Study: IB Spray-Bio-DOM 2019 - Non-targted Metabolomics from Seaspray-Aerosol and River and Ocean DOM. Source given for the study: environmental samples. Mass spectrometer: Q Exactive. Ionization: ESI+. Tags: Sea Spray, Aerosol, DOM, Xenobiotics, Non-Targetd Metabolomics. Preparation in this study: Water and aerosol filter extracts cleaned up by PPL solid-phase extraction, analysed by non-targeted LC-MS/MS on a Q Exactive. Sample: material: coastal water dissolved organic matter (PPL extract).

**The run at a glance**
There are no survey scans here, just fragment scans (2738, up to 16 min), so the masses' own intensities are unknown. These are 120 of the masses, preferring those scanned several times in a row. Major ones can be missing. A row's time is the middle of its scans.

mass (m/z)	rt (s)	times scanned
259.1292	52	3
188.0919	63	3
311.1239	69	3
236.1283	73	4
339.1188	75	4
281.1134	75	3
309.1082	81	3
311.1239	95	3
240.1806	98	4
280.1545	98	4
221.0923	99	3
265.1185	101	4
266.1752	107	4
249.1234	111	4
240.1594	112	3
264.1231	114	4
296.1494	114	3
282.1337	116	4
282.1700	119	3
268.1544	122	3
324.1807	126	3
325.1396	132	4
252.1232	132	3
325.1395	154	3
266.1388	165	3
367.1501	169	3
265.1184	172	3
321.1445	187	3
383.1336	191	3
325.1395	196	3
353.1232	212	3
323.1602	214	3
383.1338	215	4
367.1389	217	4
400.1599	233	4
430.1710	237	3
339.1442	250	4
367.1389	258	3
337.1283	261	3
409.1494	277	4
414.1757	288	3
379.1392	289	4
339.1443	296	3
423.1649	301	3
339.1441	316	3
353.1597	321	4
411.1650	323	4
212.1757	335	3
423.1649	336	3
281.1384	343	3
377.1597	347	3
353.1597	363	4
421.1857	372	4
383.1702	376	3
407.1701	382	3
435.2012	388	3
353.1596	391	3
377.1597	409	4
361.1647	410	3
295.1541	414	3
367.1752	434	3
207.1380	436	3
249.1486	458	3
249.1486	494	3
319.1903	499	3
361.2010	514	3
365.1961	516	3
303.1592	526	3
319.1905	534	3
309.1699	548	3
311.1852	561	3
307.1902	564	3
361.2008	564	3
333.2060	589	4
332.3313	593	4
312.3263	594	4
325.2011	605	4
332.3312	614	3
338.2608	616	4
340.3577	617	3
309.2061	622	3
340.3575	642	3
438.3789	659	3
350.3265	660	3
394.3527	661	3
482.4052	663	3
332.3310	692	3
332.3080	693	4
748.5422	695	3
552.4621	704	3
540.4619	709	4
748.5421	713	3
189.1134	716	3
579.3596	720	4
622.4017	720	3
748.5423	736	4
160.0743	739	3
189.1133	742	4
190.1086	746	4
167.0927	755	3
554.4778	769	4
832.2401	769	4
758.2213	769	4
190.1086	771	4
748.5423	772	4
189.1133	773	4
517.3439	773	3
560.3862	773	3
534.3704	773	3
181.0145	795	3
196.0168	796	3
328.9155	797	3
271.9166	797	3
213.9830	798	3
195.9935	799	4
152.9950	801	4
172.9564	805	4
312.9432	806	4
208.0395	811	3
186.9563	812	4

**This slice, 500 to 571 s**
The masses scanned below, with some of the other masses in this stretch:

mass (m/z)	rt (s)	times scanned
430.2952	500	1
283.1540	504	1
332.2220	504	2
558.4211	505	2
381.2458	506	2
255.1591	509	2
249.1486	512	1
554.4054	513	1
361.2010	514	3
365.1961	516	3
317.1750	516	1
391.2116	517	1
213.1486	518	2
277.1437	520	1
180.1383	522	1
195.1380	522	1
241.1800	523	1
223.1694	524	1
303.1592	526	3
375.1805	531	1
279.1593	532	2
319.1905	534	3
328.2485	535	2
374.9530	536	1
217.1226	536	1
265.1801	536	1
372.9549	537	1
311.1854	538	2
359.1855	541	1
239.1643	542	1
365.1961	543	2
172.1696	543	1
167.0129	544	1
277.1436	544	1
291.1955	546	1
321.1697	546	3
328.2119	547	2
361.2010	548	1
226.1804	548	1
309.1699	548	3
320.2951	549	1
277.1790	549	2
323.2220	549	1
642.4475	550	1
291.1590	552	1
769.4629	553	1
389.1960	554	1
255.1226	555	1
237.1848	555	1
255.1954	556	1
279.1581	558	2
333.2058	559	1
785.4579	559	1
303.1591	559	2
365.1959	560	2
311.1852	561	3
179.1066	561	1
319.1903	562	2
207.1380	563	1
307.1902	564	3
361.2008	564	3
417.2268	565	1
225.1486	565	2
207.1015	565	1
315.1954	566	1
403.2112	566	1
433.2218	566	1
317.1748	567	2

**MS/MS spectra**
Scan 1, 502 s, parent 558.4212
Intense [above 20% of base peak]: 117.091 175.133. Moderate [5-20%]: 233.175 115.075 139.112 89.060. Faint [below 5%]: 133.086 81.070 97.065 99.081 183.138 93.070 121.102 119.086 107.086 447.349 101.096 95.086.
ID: [M+NH4]+ of C27H56O10; best candidate, uncertain: PPG (9), CC(O)COC(C)COC(C)COC(C)COC(C)COC(C)COC(C)COC(C)COC(C)CO. Likely class: Organooxygen compounds.
Annotated peaks: 81.070 C6H9+ | 89.060 C4H9O2+ | 115.075 C6H11O2+ | 117.091 C6H13O2+ | 133.086 C6H13O3+ | 139.112 C9H15O+ | 175.133 C9H19O3+ | 233.175 C12H25O4+
Ranked candidates for C27H56O10 [M+NH4]+: PPG (9), CC(O)COC(C)COC(C)COC(C)COC(C)COC(C)COC(C)COC(C)COC(C)CO (0.64) | not listed (0.36)

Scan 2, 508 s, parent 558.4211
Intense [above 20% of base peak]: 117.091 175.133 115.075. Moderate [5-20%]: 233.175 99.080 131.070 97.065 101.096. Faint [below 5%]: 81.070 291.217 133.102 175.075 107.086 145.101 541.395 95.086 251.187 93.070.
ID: [M+NH4]+ of C27H56O10; best candidate, uncertain: PPG (9), CC(O)COC(C)COC(C)COC(C)COC(C)COC(C)COC(C)COC(C)COC(C)CO.
Annotated peaks: 81.070 C6H9+ | 97.065 C6H9O+ | 99.080 C6H11O+ | 101.096 C6H13O+ | 115.075 C6H11O2+ | 117.091 C6H13O2+ | 131.070 C6H11O3+ | 133.102 C10H13+ | 175.133 C9H19O3+ | 233.175 C12H25O4+ | 291.217 C15H31O5+
Ranked candidates for C27H56O10 [M+NH4]+: PPG (9), CC(O)COC(C)COC(C)COC(C)COC(C)COC(C)COC(C)COC(C)COC(C)CO (0.64) | not listed (0.36)

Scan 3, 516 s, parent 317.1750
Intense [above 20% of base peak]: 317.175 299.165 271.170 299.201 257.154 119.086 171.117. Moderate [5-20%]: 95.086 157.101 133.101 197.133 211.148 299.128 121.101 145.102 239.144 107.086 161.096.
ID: Ion C19H25O4+, likely [M+H]+ of C19H24O4; structure open.
Annotated peaks: 95.086 C7H11+ | 107.086 C8H11+ | 119.086 C9H11+ (loss of C10H14O4) | 121.101 C9H13+ (loss of C10H12O4) | 133.101 C10H13+ (loss of C9H12O4) | 145.102 C11H13+ (loss of C8H12O4) | 157.101 C12H13+ (loss of C7H12O4) | 161.096 C11H13O+ (loss of C8H12O3) | 171.117 C13H15+ (loss of C6H10O4) | 197.133 C15H17+ (loss of C4H8O4) | 211.148 C16H19+ (loss of C3H6O4) | 239.144 C17H19O+ (loss of C2H6O3) | 257.154 C17H21O2+ (loss of C2H4O2) | 271.170 C18H23O2+ (loss of CH2O2) | 299.165 C19H23O3+ (loss of H2O) | 317.175 precursor

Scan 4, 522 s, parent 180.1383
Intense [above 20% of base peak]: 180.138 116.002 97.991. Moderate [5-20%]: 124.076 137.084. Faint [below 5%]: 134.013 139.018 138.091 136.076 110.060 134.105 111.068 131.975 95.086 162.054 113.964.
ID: The ion is C11H18NO+.

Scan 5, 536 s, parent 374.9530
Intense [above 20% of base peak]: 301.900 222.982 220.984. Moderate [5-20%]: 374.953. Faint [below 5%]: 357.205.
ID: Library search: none. Ranked ion formulas (unconfirmed): C16H9BrClN2O2+, score 0.90. Top candidate: [M+H]+ of C16H8BrClN2O2.

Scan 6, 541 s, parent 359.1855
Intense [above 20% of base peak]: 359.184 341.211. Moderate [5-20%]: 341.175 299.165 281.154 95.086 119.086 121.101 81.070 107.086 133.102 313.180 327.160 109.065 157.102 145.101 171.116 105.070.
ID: The ion is C21H27O5+.
Annotated peaks: 81.070 C6H9+ | 95.086 C7H11+ | 105.070 C8H9+ | 107.086 C8H11+ | 109.065 C7H9O+ | 119.086 C9H11+ | 121.101 C9H13+ | 133.102 C10H13+ | 145.101 C11H13+ | 157.102 C12H13+ | 171.116 C13H15+ (loss of C8H12O5) | 281.154 C19H21O2+ (loss of C2H6O3) | 299.165 C19H23O3+ (loss of C2H4O2) | 313.180 C20H25O3+ (loss of CH2O2) | 327.160 C20H23O4+ (loss of CH4O) | 341.175 C21H25O4+ (loss of H2O) | 359.184 precursor

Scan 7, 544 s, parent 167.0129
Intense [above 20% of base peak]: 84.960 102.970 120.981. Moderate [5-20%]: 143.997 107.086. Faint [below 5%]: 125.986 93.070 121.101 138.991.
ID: Likely inorganic or metal-containing ion.

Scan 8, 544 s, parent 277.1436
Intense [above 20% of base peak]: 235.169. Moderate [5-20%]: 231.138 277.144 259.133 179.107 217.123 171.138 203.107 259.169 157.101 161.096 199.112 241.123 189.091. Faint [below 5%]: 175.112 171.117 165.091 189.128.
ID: The ion is C16H21O4+.

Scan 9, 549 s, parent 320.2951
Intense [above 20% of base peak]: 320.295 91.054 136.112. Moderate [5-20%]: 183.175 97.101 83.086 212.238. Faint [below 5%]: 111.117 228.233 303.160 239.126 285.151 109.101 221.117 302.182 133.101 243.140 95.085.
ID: Ion C21H38NO+, likely [M]+ of C21H38NO; structure open.
Annotated peaks: 83.086 C6H11+ | 91.054 C7H7+ | 95.085 C7H11+ | 97.101 C7H13+ | 109.101 C8H13+ | 111.117 C8H15+ | 133.101 C10H13+ (loss of C11H25NO) | 136.112 C9H14N+ (loss of C12H24O) | 183.175 C12H23O+ (loss of C9H15N) | 212.238 C14H30N+ (loss of C7H8O) | 228.233 C14H30NO+ (loss of C7H8) | 320.295 precursor

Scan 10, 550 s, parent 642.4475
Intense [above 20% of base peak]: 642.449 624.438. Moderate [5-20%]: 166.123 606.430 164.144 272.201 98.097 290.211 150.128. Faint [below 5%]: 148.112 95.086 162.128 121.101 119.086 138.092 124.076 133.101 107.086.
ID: Best ion formula, uncertain: C37H60N3O6+.
Annotated peaks: 95.086 C7H11+ | 98.097 C6H12N+ | 107.086 C8H11+ | 119.086 C9H11+ | 121.101 C9H13+ | 124.076 C7H10NO+ | 133.101 C10H13+ | 138.092 C8H12NO+ | 148.112 C10H14N+ | 150.128 C10H16N+ | 162.128 C11H16N+ | 164.144 C11H18N+ | 166.123 C10H16NO+ | 272.201 C18H26NO+ | 290.211 C18H28NO2+ | 624.438 C37H58N3O5+ (loss of H2O) | 642.449 precursor

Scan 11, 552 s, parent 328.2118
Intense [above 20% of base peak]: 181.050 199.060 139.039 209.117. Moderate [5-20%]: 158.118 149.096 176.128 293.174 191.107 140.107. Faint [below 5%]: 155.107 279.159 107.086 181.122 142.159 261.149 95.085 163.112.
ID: Ion C17H30NO5+, likely [M+NH4]+ of C17H26O5; structure open.
Annotated peaks: 107.086 C8H11+ | 139.039 C7H7O3+ (loss of C10H23NO2) | 149.096 C10H13O+ (loss of C7H17NO4) | 155.107 C9H15O2+ (loss of C8H15NO3) | 158.118 C8H16NO2+ (loss of C9H14O3) | 176.128 C8H18NO3+ (loss of C9H12O2) | 199.060 C9H11O5+ (loss of C8H19N) | 209.117 C12H17O3+ (loss of C5H13NO2) | 279.159 C16H23O4+ | 293.174 C17H25O4+ (loss of H2O + NH3)

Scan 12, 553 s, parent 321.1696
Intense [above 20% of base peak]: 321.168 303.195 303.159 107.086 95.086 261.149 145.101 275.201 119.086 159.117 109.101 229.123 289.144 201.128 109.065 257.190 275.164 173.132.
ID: Ion C18H25O5+, likely [M+H]+ of C18H24O5; structure open.
Annotated peaks: 95.086 C7H11+ | 107.086 C8H11+ | 109.065 C7H9O+ | 109.101 C8H13+ | 119.086 C9H11+ | 145.101 C11H13+ (loss of C7H12O5) | 159.117 C12H15+ (loss of C6H10O5) | 173.132 C13H17+ (loss of C5H8O5) | 201.128 C14H17O+ (loss of C4H8O4) | 229.123 C15H17O2+ (loss of C3H8O3) | 261.149 C16H21O3+ (loss of C2H4O2) | 275.164 C17H23O3+ (loss of CH2O2) | 289.144 C17H21O4+ (loss of CH4O) | 303.159 C18H23O4+ (loss of H2O) | 321.168 precursor

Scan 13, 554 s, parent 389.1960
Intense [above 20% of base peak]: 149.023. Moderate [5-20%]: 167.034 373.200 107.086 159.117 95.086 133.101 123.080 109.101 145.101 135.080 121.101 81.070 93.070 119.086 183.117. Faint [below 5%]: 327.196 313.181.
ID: Ion C22H29O6+, likely [M+H]+ of C22H28O6; structure open.
Annotated peaks: 81.070 C6H9+ | 93.070 C7H9+ | 95.086 C7H11+ | 107.086 C8H11+ | 109.101 C8H13+ | 119.086 C9H11+ | 121.101 C9H13+ | 123.080 C8H11O+ | 133.101 C10H13+ | 135.080 C9H11O+ | 145.101 C11H13+ | 149.023 C8H5O3+ | 159.117 C12H15+ | 167.034 C8H7O4+ | 183.117 C14H15+ | 313.181 C20H25O3+ (loss of C2H4O3) | 327.196 C21H27O3+ (loss of CH2O3)

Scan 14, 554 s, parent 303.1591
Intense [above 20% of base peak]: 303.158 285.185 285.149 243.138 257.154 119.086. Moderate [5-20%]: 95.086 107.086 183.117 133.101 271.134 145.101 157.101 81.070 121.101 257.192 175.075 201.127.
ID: The ion is C18H23O4+.
Annotated peaks: 81.070 C6H9+ | 95.086 C7H11+ | 107.086 C8H11+ (loss of C10H12O4) | 119.086 C9H11+ (loss of C9H12O4) | 121.101 C9H13+ (loss of C9H10O4) | 133.101 C10H13+ (loss of C8H10O4) | 145.101 C11H13+ (loss of C7H10O4) | 157.101 C12H13+ (loss of C6H10O4) | 175.075 C11H11O2+ (loss of C7H12O2) | 183.117 C14H15+ (loss of C4H8O4) | 201.127 C14H17O+ (loss of C4H6O3) | 243.138 C16H19O2+ (loss of C2H4O2) | 257.154 C17H21O2+ (loss of CH2O2) | 285.149 C18H21O3+ (loss of H2O) | 303.158 precursor

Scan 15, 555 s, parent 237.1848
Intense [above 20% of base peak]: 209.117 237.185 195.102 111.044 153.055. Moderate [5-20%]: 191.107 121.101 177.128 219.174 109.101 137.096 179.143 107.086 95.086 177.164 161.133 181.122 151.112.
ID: Ion C15H25O2+, likely [M+H]+ of C15H24O2; structure open.
Annotated peaks: 95.086 C7H11+ (loss of C8H14O2) | 107.086 C8H11+ (loss of C7H14O2) | 109.101 C8H13+ (loss of C7H12O2) | 111.044 C6H7O2+ (loss of C9H18) | 121.101 C9H13+ (loss of C6H12O2) | 137.096 C9H13O+ (loss of C6H12O) | 151.112 C10H15O+ (loss of C5H10O) | 161.133 C12H17+ (loss of C3H8O2) | 177.128 C12H17O+ (loss of C3H8O) | 177.164 C13H21+ (loss of C2H4O2) | 179.143 C12H19O+ (loss of C3H6O) | 181.122 C11H17O2+ (loss of C4H8) | 219.174 C15H23O+ (loss of H2O) | 237.185 precursor
Ranked candidates for C15H24O2 [M+H]+: Isoacoron, CC1CCC2(CC1=O)C(C)CC(=O)C2C(C)C (0.14) | not listed (0.86)

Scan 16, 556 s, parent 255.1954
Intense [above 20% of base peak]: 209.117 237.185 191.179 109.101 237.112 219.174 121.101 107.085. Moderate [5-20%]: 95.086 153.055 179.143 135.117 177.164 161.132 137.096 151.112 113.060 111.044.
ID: The ion is C15H27O3+.
Annotated peaks: 95.086 C7H11+ (loss of C8H16O3) | 107.085 C8H11+ (loss of C7H16O3) | 109.101 C8H13+ (loss of C7H14O3) | 111.044 C6H7O2+ (loss of C9H20O) | 113.060 C6H9O2+ (loss of C9H18O) | 121.101 C9H13+ (loss of C6H14O3) | 135.117 C10H15+ (loss of C5H12O3) | 137.096 C9H13O+ (loss of C6H14O2) | 151.112 C10H15O+ (loss of C5H12O2) | 161.132 C12H17+ | 177.164 C13H21+ (loss of C2H6O3) | 179.143 C12H19O+ (loss of C3H8O2) | 191.179 C14H23+ (loss of CH2O2 + H2O) | 219.174 C15H23O+ (loss of 2 H2O) | 237.185 C15H25O2+ (loss of H2O)

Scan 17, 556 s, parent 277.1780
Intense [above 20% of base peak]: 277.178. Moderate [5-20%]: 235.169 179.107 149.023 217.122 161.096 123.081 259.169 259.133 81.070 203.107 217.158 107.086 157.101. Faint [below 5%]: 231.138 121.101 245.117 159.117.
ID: Best ion formula, uncertain: C15H26NaO3+.
Annotated peaks: 81.070 C6H9+ (loss of C9H17NaO3) | 107.086 C8H11+ (loss of C7H15NaO3) | 121.101 C9H13+ (loss of C6H13NaO3) | 123.081 C8H11O+ (loss of C7H15NaO2) | 157.101 C12H13+ | 159.117 C12H15+ | 179.107 C11H15O2+ | 217.158 C15H21O+ | 235.169 C15H23O2+ | 277.178 precursor

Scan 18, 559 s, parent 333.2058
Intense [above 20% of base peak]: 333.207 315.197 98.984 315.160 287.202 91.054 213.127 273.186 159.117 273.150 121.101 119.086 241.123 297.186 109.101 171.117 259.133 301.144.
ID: The ion is C20H29O4+.
Annotated peaks: 91.054 C7H7+ | 109.101 C8H13+ | 119.086 C9H11+ | 121.101 C9H13+ | 159.117 C12H15+ (loss of C8H14O4) | 171.117 C13H15+ (loss of C7H14O4) | 213.127 C15H17O+ (loss of C5H12O3) | 259.133 C16H19O3+ (loss of C4H10O) | 273.150 C17H21O3+ (loss of C3H8O) | 273.186 C18H25O2+ (loss of C2H4O2) | 287.202 C19H27O2+ (loss of CH2O2) | 333.207 precursor

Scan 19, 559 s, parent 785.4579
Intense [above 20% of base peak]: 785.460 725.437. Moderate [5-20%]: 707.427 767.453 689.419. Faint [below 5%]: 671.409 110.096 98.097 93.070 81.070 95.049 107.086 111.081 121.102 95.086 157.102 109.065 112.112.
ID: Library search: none. Formula: undetermined. Neutral losses: C2H4O2 to 725.437. Fragments with one fitting formula: 110.096 C7H12N+, 107.086 C8H11+, 98.097 C6H12N+, 95.049 C6H7O+, 93.070 C7H9+, 81.070 C6H9+.

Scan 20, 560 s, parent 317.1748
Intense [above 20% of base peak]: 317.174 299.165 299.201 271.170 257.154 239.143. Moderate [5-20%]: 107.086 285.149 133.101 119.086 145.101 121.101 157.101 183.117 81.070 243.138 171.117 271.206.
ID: Ion C19H25O4+, likely [M+H]+ of C19H24O4; structure open.
Annotated peaks: 81.070 C6H9+ | 107.086 C8H11+ | 119.086 C9H11+ (loss of C10H14O4) | 121.101 C9H13+ (loss of C10H12O4) | 133.101 C10H13+ (loss of C9H12O4) | 145.101 C11H13+ (loss of C8H12O4) | 157.101 C12H13+ (loss of C7H12O4) | 171.117 C13H15+ (loss of C6H10O4) | 183.117 C14H15+ (loss of C5H10O4) | 239.143 C17H19O+ (loss of C2H6O3) | 243.138 C16H19O2+ (loss of C3H6O2) | 257.154 C17H21O2+ (loss of C2H4O2) | 271.170 C18H23O2+ (loss of CH2O2) | 285.149 C18H21O3+ (loss of CH4O) | 299.165 C19H23O3+ (loss of H2O) | 317.174 precursor

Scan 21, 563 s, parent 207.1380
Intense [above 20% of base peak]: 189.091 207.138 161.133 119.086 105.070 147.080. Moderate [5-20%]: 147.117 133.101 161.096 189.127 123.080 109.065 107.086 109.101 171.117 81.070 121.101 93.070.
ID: The ion is C13H19O2+.
Annotated peaks: 81.070 C6H9+ (loss of C7H10O2) | 93.070 C7H9+ (loss of C6H10O2) | 105.070 C8H9+ (loss of C5H10O2) | 107.086 C8H11+ (loss of C5H8O2) | 109.065 C7H9O+ (loss of C6H10O) | 109.101 C8H13+ (loss of C5H6O2) | 119.086 C9H11+ (loss of C4H8O2) | 121.101 C9H13+ (loss of C4H6O2) | 123.080 C8H11O+ (loss of C5H8O) | 133.101 C10H13+ (loss of C3H6O2) | 147.080 C10H11O+ (loss of C3H8O) | 147.117 C11H15+ (loss of C2H4O2) | 161.096 C11H13O+ (loss of C2H6O) | 161.133 C12H17+ (loss of CH2O2) | 171.117 C13H15+ (loss of 2 H2O) | 189.127 C13H17O+ (loss of H2O) | 207.138 precursor

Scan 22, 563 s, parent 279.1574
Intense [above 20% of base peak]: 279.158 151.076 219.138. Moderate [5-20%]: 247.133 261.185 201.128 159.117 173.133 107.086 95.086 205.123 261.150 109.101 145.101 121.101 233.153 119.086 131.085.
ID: Best ion formula, uncertain: C14H24NaO4+. Another ion of the same compound would help confirm this.
Annotated peaks: 95.086 C7H11+ (loss of C7H13NaO4) | 107.086 C8H11+ (loss of C6H13NaO4) | 109.101 C8H13+ (loss of C6H11NaO4) | 119.086 C9H11+ | 121.101 C9H13+ (loss of C5H11NaO4) | 131.085 C10H11+ | 145.101 C11H13+ | 151.076 C9H11O2+ | 159.117 C12H15+ | 173.133 C13H17+ | 201.128 C14H17O+ | 205.123 C13H17O2+ | 219.138 C14H19O2+ | 279.158 precursor

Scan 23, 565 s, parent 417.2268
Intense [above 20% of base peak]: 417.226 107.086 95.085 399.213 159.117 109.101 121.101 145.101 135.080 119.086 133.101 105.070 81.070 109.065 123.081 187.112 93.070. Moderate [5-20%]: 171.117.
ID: The ion is C24H33O6+.
Annotated peaks: 81.070 C6H9+ | 93.070 C7H9+ | 95.085 C7H11+ | 105.070 C8H9+ | 107.086 C8H11+ | 109.065 C7H9O+ | 109.101 C8H13+ | 119.086 C9H11+ | 121.101 C9H13+ | 123.081 C8H11O+ | 133.101 C10H13+ | 135.080 C9H11O+ | 145.101 C11H13+ | 159.117 C12H15+ | 171.117 C13H15+ | 187.112 C13H15O+ | 417.226 precursor

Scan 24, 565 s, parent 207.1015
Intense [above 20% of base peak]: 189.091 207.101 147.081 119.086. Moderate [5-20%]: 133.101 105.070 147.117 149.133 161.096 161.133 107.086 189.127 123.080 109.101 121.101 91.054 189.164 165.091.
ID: Ion C12H15O3+, likely [M+H]+ of C12H14O3; structure open.
Annotated peaks: 91.054 C7H7+ (loss of C5H8O3) | 105.070 C8H9+ (loss of C4H6O3) | 107.086 C8H11+ (loss of C4H4O3) | 109.101 C8H13+ (loss of C4H2O3) | 119.086 C9H11+ (loss of C3H4O3) | 121.101 C9H13+ (loss of C3H2O3) | 123.080 C8H11O+ (loss of C4H4O2) | 133.101 C10H13+ (loss of C2H2O3) | 147.081 C10H11O+ (loss of C2H4O2) | 161.096 C11H13O+ (loss of CH2O2) | 165.091 C10H13O2+ (loss of C2H2O) | 189.091 C12H13O2+ (loss of H2O) | 207.101 precursor

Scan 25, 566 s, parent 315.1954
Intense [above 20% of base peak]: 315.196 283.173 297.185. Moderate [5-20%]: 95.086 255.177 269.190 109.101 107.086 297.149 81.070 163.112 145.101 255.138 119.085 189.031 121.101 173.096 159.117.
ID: The ion is C20H27O3+.
Annotated peaks: 81.070 C6H9+ | 95.086 C7H11+ | 107.086 C8H11+ | 109.101 C8H13+ | 119.085 C9H11+ (loss of C11H16O3) | 121.101 C9H13+ (loss of C11H14O3) | 145.101 C11H13+ (loss of C9H14O3) | 159.117 C12H15+ (loss of C8H12O3) | 163.112 C11H15O+ (loss of C9H12O2) | 173.096 C12H13O+ (loss of C8H14O2) | 255.138 C17H19O2+ (loss of C3H8O) | 269.190 C19H25O+ (loss of CH2O2) | 297.185 C20H25O2+ (loss of H2O) | 315.196 precursor

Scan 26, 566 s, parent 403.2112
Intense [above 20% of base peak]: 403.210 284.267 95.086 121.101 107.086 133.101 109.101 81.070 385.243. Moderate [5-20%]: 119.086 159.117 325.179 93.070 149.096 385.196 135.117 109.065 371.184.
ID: The ion is C23H31O6+.
Annotated peaks: 81.070 C6H9+ | 93.070 C7H9+ | 95.086 C7H11+ | 107.086 C8H11+ | 109.065 C7H9O+ | 109.101 C8H13+ | 119.086 C9H11+ | 121.101 C9H13+ | 133.101 C10H13+ | 135.117 C10H15+ | 149.096 C10H13O+ | 159.117 C12H15+ | 325.179 C21H25O3+ (loss of C2H6O3) | 371.184 C22H27O5+ (loss of CH4O) | 403.210 precursor
Ranked candidates: Cortisone acetate, CC(=O)OCC(=O)C1(O)CCC2C3CCC4=CC(=O)CCC4(C)C3C(=O)CC21C as [M+H]+ (0.12) | COC1C(OC(C)=O)C2C3(C)C(=O)C(O)CC(C)C3CC3OC(=O)CC(O)(C1C)C32C as [M+H-2H2O]+ (0.03) | not listed (0.85)

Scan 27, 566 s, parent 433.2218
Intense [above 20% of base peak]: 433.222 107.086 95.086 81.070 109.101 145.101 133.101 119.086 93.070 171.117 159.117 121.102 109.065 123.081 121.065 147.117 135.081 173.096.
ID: The ion is C24H33O7+.
Annotated peaks: 81.070 C6H9+ | 93.070 C7H9+ | 95.086 C7H11+ | 107.086 C8H11+ | 109.065 C7H9O+ | 109.101 C8H13+ | 119.086 C9H11+ | 121.065 C8H9O+ | 121.102 C9H13+ | 123.081 C8H11O+ | 133.101 C10H13+ | 135.081 C9H11O+ | 145.101 C11H13+ | 147.117 C11H15+ | 159.117 C12H15+ | 171.117 C13H15+ | 173.096 C12H13O+ | 433.222 precursor

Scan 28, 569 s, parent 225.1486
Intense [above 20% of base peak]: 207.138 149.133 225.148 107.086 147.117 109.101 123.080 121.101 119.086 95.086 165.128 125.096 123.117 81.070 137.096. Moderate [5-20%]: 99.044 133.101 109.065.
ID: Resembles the [M+H-H2O]+ spectrum of 5-(6-Methyl-6-hydroxyheptyl)furan-2(5H)-one (CC(C)(O)CCCCCC1C=CC(=O)O1, m/z 195.1380); the precursor differs by +CH2O. Ion formula C13H21O3+. Treat the relationship as a lead only.
Annotated peaks: 81.070 C6H9+ (loss of C7H12O3) | 95.086 C7H11+ (loss of C6H10O3) | 99.044 C5H7O2+ (loss of C8H14O) | 107.086 C8H11+ (loss of C5H10O3) | 109.065 C7H9O+ (loss of C6H12O2) | 109.101 C8H13+ (loss of C5H8O3) | 119.086 C9H11+ (loss of C4H10O3) | 121.101 C9H13+ (loss of C4H8O3) | 123.080 C8H11O+ (loss of C5H10O2) | 123.117 C9H15+ (loss of C4H6O3) | 125.096 C8H13O+ (loss of C5H8O2) | 133.101 C10H13+ (loss of C3H8O3) | 137.096 C9H13O+ (loss of C4H8O2) | 147.117 C11H15+ (loss of C2H6O3) | 149.133 C11H17+ (loss of C2H4O3) | 165.128 C11H17O+ (loss of C2H4O2) | 207.138 C13H19O2+ (loss of H2O) | 225.148 precursor

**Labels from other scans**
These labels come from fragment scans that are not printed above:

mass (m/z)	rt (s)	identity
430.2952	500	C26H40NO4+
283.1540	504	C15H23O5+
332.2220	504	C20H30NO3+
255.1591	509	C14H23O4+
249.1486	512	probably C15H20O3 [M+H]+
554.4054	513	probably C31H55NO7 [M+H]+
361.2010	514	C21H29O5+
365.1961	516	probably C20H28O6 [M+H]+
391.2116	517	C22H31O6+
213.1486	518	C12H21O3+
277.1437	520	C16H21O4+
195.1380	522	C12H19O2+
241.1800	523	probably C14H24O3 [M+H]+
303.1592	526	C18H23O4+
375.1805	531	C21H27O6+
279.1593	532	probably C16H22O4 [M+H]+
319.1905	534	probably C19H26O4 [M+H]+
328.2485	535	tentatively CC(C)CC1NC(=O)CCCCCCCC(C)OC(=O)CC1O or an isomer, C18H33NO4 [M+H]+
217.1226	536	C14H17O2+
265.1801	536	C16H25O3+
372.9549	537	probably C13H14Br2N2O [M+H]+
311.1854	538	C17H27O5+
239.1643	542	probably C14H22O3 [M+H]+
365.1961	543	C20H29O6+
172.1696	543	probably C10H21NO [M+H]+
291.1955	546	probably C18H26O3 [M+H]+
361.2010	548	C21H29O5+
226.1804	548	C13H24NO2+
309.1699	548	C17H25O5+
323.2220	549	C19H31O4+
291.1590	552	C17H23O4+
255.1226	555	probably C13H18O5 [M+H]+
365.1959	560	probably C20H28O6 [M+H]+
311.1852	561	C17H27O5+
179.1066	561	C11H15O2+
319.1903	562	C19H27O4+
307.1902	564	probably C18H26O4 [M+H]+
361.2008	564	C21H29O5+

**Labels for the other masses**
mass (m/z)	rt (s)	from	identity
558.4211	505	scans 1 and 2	tentatively PPG (9), C27H56O10 [M+NH4]+, usually a lab contaminant
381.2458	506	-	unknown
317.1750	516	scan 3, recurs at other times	probably C19H24O4 [M+H]+ (perhaps background, or a peak's tail)
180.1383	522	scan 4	probably C11H18NO+
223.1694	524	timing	probably [M+H-H2O]+ of the molecule that gives 241.1800 (C14H24O3)
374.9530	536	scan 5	unknown
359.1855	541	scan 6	C21H27O5+
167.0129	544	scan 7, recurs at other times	probably an inorganic or metal-containing ion (perhaps background, or a peak's tail)
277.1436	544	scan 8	probably C16H21O4+
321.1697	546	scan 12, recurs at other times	probably C18H24O5 [M+H]+ (perhaps background, or a peak's tail)
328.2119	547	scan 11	probably C17H26O5 [M+NH4]+
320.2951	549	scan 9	probably C21H38NO [M]+
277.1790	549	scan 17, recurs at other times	tentatively C15H26NaO3+ (perhaps background, or a peak's tail)
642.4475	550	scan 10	tentatively C37H60N3O6+
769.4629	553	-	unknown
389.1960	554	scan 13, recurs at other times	probably C22H28O6 [M+H]+ (perhaps background, or a peak's tail)
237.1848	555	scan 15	probably C15H24O2 [M+H]+
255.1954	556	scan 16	C15H27O3+
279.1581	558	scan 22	tentatively C14H24NaO4+
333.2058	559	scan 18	C20H29O4+
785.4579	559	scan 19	unknown
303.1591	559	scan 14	C18H23O4+
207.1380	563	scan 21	C13H19O2+
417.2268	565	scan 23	C24H33O6+
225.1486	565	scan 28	C13H21O3+
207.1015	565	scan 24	probably C12H14O3 [M+H]+
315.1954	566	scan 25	C20H27O3+
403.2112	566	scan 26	C23H31O6+
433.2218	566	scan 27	C24H33O7+
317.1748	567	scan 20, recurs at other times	probably C19H24O4 [M+H]+ (perhaps background, or a peak's tail)

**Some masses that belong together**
- At 523 s, 2 masses probably come from one molecule, C14H24O3: 241.1800 [M+H]+ and 223.1694 [M+H-H2O]+.